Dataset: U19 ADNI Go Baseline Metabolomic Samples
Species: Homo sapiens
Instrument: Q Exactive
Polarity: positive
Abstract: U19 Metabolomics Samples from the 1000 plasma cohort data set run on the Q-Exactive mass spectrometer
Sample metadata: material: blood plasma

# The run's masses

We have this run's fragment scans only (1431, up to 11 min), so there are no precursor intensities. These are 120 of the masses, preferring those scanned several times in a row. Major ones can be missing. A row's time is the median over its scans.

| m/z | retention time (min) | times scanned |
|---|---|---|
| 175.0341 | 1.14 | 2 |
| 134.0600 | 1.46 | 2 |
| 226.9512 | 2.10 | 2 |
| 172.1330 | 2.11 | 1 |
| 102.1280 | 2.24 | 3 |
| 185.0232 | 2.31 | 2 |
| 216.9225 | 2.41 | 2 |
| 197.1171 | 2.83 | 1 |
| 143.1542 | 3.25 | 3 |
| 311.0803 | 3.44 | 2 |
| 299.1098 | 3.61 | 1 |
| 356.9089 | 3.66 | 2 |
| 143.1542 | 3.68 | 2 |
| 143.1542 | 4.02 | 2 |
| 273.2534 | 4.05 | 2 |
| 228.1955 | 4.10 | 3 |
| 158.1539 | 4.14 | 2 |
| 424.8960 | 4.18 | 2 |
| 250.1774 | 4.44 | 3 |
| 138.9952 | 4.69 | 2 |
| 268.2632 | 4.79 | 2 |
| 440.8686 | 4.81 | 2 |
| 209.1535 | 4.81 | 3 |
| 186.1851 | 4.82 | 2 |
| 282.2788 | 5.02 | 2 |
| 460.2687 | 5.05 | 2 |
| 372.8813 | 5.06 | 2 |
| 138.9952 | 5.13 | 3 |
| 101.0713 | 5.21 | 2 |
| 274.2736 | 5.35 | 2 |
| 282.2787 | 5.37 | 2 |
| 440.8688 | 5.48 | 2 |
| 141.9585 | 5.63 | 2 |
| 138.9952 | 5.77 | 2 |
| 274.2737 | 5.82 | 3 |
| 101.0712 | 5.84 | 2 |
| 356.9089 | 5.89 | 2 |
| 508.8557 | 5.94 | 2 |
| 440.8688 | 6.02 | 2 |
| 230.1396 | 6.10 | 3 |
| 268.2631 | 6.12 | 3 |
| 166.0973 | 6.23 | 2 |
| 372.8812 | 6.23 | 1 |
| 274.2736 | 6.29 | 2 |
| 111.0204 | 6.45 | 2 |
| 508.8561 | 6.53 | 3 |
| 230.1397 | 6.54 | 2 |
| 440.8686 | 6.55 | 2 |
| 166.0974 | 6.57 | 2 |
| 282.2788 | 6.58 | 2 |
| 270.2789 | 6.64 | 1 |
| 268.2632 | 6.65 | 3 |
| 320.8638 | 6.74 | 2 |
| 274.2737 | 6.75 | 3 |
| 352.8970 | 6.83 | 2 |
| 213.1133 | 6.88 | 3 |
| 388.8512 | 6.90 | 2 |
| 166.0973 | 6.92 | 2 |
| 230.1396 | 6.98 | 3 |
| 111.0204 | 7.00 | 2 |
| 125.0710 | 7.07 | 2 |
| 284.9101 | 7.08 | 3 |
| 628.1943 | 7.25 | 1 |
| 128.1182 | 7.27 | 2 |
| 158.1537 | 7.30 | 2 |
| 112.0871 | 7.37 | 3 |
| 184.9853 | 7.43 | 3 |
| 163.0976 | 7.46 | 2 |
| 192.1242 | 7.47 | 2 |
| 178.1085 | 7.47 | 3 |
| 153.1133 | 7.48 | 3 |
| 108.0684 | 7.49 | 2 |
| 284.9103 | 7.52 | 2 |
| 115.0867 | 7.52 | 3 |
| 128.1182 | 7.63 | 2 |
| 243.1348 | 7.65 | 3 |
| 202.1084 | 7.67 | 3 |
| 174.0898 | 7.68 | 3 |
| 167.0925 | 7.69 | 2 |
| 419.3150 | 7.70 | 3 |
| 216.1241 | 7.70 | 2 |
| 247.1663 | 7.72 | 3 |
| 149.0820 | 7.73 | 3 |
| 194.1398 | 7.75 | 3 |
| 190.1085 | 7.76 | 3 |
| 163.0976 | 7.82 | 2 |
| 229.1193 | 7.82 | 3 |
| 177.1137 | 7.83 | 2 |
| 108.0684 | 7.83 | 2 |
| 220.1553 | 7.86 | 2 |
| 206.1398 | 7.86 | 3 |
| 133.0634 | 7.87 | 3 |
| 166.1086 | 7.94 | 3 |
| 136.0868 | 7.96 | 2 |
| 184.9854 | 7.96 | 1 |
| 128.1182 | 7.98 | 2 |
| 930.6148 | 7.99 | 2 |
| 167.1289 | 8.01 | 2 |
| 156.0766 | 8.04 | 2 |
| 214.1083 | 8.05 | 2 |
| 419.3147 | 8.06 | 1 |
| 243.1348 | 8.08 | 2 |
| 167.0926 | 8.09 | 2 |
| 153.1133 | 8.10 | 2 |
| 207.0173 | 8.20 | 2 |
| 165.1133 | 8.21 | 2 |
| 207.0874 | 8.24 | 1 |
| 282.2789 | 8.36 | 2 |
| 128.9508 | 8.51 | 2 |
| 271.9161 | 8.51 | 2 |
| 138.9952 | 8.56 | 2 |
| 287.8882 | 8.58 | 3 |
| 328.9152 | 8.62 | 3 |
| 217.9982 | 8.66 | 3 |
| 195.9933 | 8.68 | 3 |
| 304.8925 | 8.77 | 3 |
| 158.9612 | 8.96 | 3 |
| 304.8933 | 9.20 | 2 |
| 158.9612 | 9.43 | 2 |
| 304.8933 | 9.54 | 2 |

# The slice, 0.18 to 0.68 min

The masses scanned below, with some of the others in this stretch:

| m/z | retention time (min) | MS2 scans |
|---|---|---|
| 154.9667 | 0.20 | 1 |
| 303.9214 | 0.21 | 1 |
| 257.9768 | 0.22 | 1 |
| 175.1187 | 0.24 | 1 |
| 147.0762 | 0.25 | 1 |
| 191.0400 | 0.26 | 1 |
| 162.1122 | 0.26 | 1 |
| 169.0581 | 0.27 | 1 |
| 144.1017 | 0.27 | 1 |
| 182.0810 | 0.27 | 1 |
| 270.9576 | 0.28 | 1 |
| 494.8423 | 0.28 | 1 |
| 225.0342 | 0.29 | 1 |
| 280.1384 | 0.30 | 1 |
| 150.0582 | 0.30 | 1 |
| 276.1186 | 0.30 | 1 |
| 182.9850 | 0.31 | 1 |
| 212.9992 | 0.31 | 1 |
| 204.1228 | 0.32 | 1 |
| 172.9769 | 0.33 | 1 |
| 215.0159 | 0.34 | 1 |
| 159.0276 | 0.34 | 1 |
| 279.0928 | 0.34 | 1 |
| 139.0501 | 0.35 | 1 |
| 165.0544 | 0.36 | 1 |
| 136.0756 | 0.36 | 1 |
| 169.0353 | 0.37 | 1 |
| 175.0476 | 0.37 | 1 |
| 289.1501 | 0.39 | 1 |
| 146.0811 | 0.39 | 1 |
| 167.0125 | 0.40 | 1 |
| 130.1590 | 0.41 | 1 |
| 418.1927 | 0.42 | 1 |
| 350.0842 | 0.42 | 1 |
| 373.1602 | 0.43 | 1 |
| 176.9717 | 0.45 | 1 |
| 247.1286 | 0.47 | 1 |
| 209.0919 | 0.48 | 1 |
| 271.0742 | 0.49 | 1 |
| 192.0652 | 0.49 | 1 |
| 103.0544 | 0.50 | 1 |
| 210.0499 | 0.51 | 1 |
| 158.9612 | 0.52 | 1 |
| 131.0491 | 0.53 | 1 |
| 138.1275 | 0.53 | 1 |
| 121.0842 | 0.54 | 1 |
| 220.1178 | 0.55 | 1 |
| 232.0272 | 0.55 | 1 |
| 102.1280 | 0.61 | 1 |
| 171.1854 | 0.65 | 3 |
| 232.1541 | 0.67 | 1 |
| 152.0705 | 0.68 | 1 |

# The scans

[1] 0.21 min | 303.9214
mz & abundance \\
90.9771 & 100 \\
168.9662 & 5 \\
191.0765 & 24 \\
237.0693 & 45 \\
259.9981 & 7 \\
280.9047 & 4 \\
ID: Reads as inorganic or metal-containing ion. (p = 0.80)

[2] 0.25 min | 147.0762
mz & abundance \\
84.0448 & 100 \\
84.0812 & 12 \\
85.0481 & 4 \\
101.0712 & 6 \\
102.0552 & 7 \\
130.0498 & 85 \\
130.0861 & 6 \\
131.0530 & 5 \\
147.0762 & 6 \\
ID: Level 2: Glutamine | C5H10N2O3 | [M+H]+ | N=C(O)CCC(N)C(=O)O.
Annotated peaks:
m/z 84.0448 C4H6NO+ (CH5NO2 lost)
m/z 101.0712 C4H9N2O+ (CH2O2 lost)
m/z 102.0552 C4H8NO2+ (CH3NO lost)
m/z 130.0498 C5H8NO3+ (NH3 lost)
m/z 147.0762 C5H11N2O3+ (precursor)

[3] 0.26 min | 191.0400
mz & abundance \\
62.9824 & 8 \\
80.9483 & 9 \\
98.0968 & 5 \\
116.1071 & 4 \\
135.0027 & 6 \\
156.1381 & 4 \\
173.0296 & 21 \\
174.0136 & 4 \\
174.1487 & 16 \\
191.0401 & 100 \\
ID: Elutes with scan 2, and together they fit one molecule, C5H10N2O3, as [M+H]+ there and [M+2Na-H]+ here. From this scan alone: Neutral losses: NH3 to 174.0136, H2O to 173.0296. No formula scored well. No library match.

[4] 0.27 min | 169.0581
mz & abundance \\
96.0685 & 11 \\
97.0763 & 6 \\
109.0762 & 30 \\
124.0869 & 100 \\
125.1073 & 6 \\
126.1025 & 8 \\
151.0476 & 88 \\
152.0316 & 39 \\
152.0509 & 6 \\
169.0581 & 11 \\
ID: Appears at about the same time as scan 2, and together they fit one molecule, C5H10N2O3, as [M+H]+ there and [M+Na]+ here. The ion is then C5H10N2NaO3+.
Annotated peaks:
m/z 151.0476 C5H8N2NaO2+ (H2O lost)
m/z 152.0316 C5H7NNaO3+ (NH3 lost)
m/z 169.0581 C5H10N2NaO3+ (precursor)

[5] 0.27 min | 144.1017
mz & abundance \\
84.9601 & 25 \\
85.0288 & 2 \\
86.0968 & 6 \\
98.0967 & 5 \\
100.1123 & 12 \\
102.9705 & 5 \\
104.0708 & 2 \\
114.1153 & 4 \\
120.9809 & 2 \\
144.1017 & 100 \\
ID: The ion is C7H14NO2+.

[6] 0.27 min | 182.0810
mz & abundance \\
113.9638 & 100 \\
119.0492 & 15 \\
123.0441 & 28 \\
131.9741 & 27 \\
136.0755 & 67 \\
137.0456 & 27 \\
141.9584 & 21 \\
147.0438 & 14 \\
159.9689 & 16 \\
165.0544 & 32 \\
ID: The ion is C9H12NO3+. Much of the strong signal is not assigned to this ion.

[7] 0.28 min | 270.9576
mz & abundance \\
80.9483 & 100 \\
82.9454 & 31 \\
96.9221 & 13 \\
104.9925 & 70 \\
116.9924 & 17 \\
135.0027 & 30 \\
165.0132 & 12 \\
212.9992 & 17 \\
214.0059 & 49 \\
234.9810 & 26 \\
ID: Reads as inorganic or metal-containing ion. A better scan would help confirm this. (p = 0.78)

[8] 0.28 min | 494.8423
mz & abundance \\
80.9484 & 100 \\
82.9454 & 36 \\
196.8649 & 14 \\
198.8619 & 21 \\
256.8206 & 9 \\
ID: Reads as inorganic or metal-containing ion. (p = 0.80)

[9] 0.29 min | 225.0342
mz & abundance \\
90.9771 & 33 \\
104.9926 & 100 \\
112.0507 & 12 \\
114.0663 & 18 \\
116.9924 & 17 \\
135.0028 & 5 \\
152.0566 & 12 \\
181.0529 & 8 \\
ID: Tentative formulas, best first: C7H14O4PS+, score 0.28. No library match.

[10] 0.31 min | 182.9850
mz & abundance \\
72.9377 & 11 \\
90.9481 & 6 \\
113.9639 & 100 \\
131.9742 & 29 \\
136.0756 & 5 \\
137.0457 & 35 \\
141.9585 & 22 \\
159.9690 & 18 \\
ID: Reads as inorganic or metal-containing ion. (p = 0.80)

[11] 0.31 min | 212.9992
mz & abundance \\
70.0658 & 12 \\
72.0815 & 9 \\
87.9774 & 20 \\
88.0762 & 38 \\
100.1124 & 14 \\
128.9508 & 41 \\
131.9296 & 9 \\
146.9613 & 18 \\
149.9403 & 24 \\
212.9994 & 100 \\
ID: Reads as inorganic or metal-containing ion. (p = 0.80)

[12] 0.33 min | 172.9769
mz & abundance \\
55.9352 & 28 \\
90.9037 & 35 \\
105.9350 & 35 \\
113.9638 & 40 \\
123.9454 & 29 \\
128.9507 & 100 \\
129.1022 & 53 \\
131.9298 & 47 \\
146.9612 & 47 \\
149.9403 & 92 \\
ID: Reads as inorganic or metal-containing ion. (p = 0.80)

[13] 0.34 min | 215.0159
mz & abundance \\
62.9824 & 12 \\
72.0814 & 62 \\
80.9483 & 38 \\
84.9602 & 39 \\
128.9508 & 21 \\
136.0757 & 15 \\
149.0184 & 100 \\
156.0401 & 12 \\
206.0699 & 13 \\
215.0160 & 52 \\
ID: Tentative composition C6H8NaO7+. A better scan would help confirm this. Much of the strong signal is not assigned to this ion.

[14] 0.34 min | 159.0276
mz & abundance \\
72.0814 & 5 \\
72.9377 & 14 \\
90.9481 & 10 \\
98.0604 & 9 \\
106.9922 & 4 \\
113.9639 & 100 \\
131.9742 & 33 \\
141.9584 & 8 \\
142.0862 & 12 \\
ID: Reads as inorganic or metal-containing ion. A better scan would help confirm this. (p = 0.78)

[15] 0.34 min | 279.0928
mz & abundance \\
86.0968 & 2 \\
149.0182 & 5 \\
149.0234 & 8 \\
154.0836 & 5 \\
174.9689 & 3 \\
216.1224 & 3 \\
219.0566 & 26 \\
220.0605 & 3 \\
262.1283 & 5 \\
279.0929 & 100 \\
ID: Tentative composition C18H16OP+. A better scan would help confirm this.

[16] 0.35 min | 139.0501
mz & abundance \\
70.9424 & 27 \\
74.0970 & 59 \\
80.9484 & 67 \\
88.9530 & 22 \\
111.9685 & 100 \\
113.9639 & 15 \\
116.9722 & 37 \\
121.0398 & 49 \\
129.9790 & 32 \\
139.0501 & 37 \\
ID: Likely formula C6H6N2O2 ([M+H]+, ion C6H7N2O2+). Much of the strong signal is not assigned to this ion.

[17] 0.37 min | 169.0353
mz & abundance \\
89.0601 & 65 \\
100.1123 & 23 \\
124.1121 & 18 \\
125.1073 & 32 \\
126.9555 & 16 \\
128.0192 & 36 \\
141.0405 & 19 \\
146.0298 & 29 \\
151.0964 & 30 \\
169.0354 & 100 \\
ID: The ion is C5H5N4O3+. A better scan would help confirm this. Much of the strong signal is not assigned to this ion.

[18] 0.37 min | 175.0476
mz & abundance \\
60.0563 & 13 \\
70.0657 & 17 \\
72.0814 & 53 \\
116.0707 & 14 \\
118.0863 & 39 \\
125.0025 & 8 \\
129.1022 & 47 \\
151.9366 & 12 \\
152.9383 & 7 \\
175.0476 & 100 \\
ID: Tentative composition C7H8N2NaO2+. Another ion of the same compound would help confirm this. Much of the strong signal is not assigned to this ion.

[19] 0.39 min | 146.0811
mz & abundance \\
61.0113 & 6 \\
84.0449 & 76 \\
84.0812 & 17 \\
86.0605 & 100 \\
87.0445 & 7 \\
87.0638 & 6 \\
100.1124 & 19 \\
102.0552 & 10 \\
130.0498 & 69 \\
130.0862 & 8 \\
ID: [M+H]+ of C6H11NO3, probably 4-acetamidobutanoate, CC(=O)NCCCC(=O)O. (p = 0.83).
Annotated peaks:
m/z 84.0449 C4H6NO+ (C2H6O2 lost)
m/z 84.0812 C5H10N+ (CH2O3 lost)
m/z 86.0605 C4H8NO+ (*CCNC(C)=O)
m/z 87.0445 C4H7O2+ (*CCCC(=O)O)
m/z 102.0552 C4H8NO2+ (C2H4O lost)
m/z 130.0498 C5H8NO3+ (CH4 lost)
Possible structures for C6H11NO3 [M+H]+ (probability):
4-acetamidobutanoate, CC(=O)NCCCC(=O)O, p=83%
none of these, p=17%

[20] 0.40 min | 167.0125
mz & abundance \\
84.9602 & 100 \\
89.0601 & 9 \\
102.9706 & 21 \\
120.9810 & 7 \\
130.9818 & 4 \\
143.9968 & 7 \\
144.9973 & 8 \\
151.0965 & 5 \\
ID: Reads as inorganic or metal-containing ion. (p = 0.80)

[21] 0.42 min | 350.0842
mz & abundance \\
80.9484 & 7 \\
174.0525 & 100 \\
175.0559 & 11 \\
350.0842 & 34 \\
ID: [M+Na]+ of C14H17NO8; probably Acetaminophen glucuronide, CC(=O)Nc1ccc(OC2OC(C(=O)O)C(O)C(O)C2O)cc1 or a near isomer. (p = 0.74). Likely class: Organooxygen compounds.
Annotated peaks:
m/z 174.0525 C8H9NNaO2+ (C6H8O6 lost)
m/z 350.0842 C14H17NNaO8+ (precursor)

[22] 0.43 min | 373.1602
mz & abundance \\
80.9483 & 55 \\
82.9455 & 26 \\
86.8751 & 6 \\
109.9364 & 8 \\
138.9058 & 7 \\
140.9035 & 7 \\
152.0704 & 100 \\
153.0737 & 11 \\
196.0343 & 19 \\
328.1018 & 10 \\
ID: Neutral losses: C2H7N to 328.1018. Fragments with one fitting formula: 152.0704 C8H10NO2+. No formula scored well. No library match.

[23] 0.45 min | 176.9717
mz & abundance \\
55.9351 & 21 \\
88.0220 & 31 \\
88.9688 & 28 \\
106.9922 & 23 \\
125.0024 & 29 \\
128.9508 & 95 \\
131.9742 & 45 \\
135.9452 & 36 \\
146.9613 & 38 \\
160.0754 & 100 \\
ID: Probably not a sample metabolite as such: iron adduct ion, FeC3H7NO4+. (p = 0.90)

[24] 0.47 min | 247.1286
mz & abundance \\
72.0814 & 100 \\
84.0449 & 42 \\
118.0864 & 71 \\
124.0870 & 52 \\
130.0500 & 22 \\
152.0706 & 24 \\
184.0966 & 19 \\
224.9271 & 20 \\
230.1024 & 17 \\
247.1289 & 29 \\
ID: [M+H]+ of C10H18N2O5; best candidate, uncertain: gamma-glutamylvaline, CC(C)C(NC(=O)CCC(N)C(=O)O)C(=O)O. (p = 0.67).
Annotated peaks:
m/z 72.0814 C4H10N+ (C6H9NO5 lost)
m/z 84.0449 C4H6NO+ (C6H13NO4 lost)
m/z 118.0864 C5H12NO2+ (C5H7NO3 lost)
m/z 130.0500 C5H8NO3+ (C5H11NO2 lost)
m/z 152.0706 C8H10NO2+
m/z 184.0966 C9H14NO3+ (CH5NO2 lost)
m/z 230.1024 C10H16NO5+ (NH3 lost)
m/z 247.1289 C10H19N2O5+ (precursor)
Possible structures for C10H18N2O5 [M+H]+ (probability):
gamma-glutamylvaline, CC(C)C(NC(=O)CCC(N)C(=O)O)C(=O)O, p=67%
2-amino-5-[[(1S)-1-carboxybutyl]amino]-5-oxopentanoic acid, CCCC(NC(=O)CCC(N)C(=O)O)C(=O)O, p=4%
none of these, p=29%

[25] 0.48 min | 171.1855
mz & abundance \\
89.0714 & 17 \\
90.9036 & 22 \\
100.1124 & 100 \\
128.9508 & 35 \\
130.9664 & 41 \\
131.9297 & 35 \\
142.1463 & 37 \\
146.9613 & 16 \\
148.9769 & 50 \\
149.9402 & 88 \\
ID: Likely formula C10H22N2 ([M+H]+, ion C10H23N2+). Much of the strong signal is not assigned to this ion.

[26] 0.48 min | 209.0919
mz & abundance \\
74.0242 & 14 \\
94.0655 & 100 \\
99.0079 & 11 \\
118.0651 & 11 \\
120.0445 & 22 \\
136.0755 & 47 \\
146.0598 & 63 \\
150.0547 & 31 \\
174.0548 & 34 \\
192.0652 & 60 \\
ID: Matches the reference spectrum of Kynurenine. Formula C10H12N2O3, ion [M+H]+, structure c1cccc(C(=O)CC(N)C(=O)O)c1N.
Annotated peaks:
m/z 74.0242 C2H4NO2+ (C8H9NO lost)
m/z 94.0655 C6H8N+ (*c1ccccc1N)
m/z 99.0079 C4H3O3+ (C6H10N2 lost)
m/z 118.0651 C8H8N+ (C2H5NO3 lost)
m/z 120.0445 C7H6NO+ (*C(=O)c1ccccc1N)
m/z 136.0755 C8H10NO+ (*CC(=O)c1ccccc1N)
m/z 146.0598 C9H8NO+ (CH5NO2 lost)
m/z 150.0547 C8H8NO2+ (C2H5NO lost)
m/z 174.0548 C10H8NO2+ (H2O + NH3 lost)
m/z 192.0652 C10H10NO3+ (NH3 lost)

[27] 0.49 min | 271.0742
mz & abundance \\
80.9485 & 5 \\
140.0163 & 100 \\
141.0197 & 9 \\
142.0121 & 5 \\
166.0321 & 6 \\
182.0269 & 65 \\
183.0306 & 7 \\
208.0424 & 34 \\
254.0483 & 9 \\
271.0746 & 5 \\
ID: [M+H]+ of C11H14N2O4S, probably 3-(Cystein-S-yl)paracetamol, CC(=O)Nc1ccc(O)c(SCC(N)C(=O)O)c1. (p = 0.75).
Annotated peaks:
m/z 140.0163 C6H6NOS+ (C5H9NO3 lost)
m/z 166.0321 C8H8NOS+ (C3H7NO3 lost)
m/z 182.0269 C8H8NO2S+ (*Sc1cc(NC(C)=O)ccc1O)
m/z 208.0424 C10H10NO2S+ (CH5NO2 lost)
m/z 254.0483 C11H12NO4S+ (NH3 lost)
m/z 271.0746 C11H15N2O4S+ (precursor)
Possible structures for C11H14N2O4S [M+H]+ (probability):
3-(Cystein-S-yl)paracetamol, CC(=O)Nc1ccc(O)c(SCC(N)C(=O)O)c1, p=75%
none of these, p=25%

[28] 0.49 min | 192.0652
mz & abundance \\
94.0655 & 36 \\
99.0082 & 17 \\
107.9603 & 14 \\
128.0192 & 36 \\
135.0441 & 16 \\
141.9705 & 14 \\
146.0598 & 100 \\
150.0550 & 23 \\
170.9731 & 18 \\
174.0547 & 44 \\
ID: Elutes with scan 26, and together they fit one molecule, C10H12N2O3, as [M+H]+ there and [M+H-NH3]+ here. Going by this scan only: [M+H]+ of C10H9NO3; best candidate, uncertain: 4-anilino-4-oxobut-2-enoic acid, O=C(O)C=CC(=O)Nc1ccccc1. (p = 0.69).
Annotated peaks:
m/z 94.0655 C6H8N+ (C4H2O3 lost)
m/z 99.0082 C4H3O3+ (C6H7N lost)
m/z 135.0441 C8H7O2+ (C2H3NO lost)
m/z 146.0598 C9H8NO+ (CH2O2 lost)
m/z 150.0550 C8H8NO2+ (C2H2O lost)
m/z 174.0547 C10H8NO2+ (H2O lost)
Possible structures for C10H9NO3 [M+H]+ (probability):
4-anilino-4-oxobut-2-enoic acid, O=C(O)C=CC(=O)Nc1ccccc1, p=69%
none of these, p=31%

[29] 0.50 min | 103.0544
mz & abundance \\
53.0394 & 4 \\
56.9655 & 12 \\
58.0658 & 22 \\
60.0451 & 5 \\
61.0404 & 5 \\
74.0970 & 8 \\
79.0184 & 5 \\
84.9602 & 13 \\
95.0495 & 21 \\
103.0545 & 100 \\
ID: Tentative composition C8H7+. This spectrum alone may not be enough to confirm it.

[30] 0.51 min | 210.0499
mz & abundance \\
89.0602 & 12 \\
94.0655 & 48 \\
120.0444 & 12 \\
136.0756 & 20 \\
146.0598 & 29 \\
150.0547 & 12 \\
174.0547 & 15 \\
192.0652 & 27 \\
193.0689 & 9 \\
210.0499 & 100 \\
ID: No formula scored well. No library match.

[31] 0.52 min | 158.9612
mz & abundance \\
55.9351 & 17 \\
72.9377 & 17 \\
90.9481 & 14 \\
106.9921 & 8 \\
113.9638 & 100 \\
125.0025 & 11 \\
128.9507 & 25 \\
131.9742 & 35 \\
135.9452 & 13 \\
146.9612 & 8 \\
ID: Reads as inorganic or metal-containing ion. (p = 0.80)

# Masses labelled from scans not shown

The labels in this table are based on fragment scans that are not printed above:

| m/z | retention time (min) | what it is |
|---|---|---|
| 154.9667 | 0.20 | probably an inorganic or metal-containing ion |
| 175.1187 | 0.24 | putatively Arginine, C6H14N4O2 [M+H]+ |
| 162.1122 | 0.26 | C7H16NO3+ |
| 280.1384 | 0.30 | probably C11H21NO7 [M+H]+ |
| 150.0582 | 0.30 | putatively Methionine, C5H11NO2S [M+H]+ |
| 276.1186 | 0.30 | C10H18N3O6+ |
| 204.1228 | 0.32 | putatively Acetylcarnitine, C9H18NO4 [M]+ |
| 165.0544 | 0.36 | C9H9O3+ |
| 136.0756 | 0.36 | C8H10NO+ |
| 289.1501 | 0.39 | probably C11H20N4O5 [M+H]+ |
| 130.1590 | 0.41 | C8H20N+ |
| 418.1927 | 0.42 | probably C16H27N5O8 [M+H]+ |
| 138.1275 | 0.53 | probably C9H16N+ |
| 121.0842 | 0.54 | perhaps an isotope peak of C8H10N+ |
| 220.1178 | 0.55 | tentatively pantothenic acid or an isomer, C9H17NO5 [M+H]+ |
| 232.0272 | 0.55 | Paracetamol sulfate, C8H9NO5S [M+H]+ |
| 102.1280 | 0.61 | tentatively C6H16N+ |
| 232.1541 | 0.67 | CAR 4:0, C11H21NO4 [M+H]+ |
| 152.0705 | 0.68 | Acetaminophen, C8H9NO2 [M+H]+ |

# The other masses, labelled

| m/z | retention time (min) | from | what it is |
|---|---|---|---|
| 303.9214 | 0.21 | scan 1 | probably an inorganic or metal-containing ion |
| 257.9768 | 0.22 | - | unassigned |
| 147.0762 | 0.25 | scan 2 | putatively Glutamine, C5H10N2O3 [M+H]+ |
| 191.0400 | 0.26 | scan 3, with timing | probably [M+2Na-H]+ of the molecule that gives 147.0762 (putatively Glutamine) |
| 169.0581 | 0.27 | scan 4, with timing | probably [M+Na]+ of the molecule that gives 147.0762 (putatively Glutamine) |
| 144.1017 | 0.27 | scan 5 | probably C7H14NO2+ |
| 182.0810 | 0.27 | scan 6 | probably C9H12NO3+ (the spectrum may be mixed) |
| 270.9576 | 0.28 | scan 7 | probably an inorganic or metal-containing ion |
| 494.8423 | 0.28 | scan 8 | probably an inorganic or metal-containing ion |
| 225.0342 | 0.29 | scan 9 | unassigned |
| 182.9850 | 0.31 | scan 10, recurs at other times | probably an inorganic or metal-containing ion (perhaps background, or a peak's tail) |
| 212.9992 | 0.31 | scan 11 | probably an inorganic or metal-containing ion |
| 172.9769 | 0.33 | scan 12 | probably an inorganic or metal-containing ion |
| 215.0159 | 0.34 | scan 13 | tentatively C6H8NaO7+ (the spectrum may be mixed) |
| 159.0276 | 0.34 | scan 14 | probably an inorganic or metal-containing ion |
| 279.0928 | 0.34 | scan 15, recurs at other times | tentatively C18H16OP+ (perhaps background, or a peak's tail) |
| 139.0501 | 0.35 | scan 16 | probably C6H6N2O2 [M+H]+ (the spectrum may be mixed) |
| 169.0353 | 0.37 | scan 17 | probably C5H5N4O3+ (the spectrum may be mixed) |
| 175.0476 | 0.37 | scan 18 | tentatively C7H8N2NaO2+ (the spectrum may be mixed) |
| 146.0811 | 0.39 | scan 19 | likely 4-acetamidobutanoate, C6H11NO3 [M+H]+ |
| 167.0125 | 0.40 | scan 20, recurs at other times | probably an inorganic or metal-containing ion (perhaps background, or a peak's tail) |
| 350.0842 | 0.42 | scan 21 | likely Acetaminophen glucuronide or an isomer, C14H17NO8 [M+Na]+ |
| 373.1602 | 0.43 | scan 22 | unassigned |
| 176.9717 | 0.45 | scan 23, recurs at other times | probably an iron adduct ion (perhaps background, or a peak's tail) |
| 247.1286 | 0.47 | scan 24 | tentatively gamma-glutamylvaline, C10H18N2O5 [M+H]+ |
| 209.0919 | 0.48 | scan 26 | putatively Kynurenine, C10H12N2O3 [M+H]+ |
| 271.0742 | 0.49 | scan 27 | likely 3-(Cystein-S-yl)paracetamol, C11H14N2O4S [M+H]+ |
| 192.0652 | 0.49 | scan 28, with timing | tentatively 4-anilino-4-oxobut-2-enoic acid, C10H9NO3 [M+H]+, though it may just be [M+H-NH3]+ of the molecule that gives 209.0919 (putatively Kynurenine) |
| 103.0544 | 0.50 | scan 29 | tentatively C8H7+ |
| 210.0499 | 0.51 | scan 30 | unassigned |
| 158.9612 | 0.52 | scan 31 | probably an inorganic or metal-containing ion |
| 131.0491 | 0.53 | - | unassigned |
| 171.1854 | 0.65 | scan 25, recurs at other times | probably C10H22N2 [M+H]+ (the spectrum may be mixed) (perhaps background, or a peak's tail) |

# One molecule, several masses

- At 0.25 min, 3 masses probably come from one molecule, putatively Glutamine (C5H10N2O3): 147.0762 [M+H]+, 169.0581 [M+Na]+ and 191.0400 [M+2Na-H]+.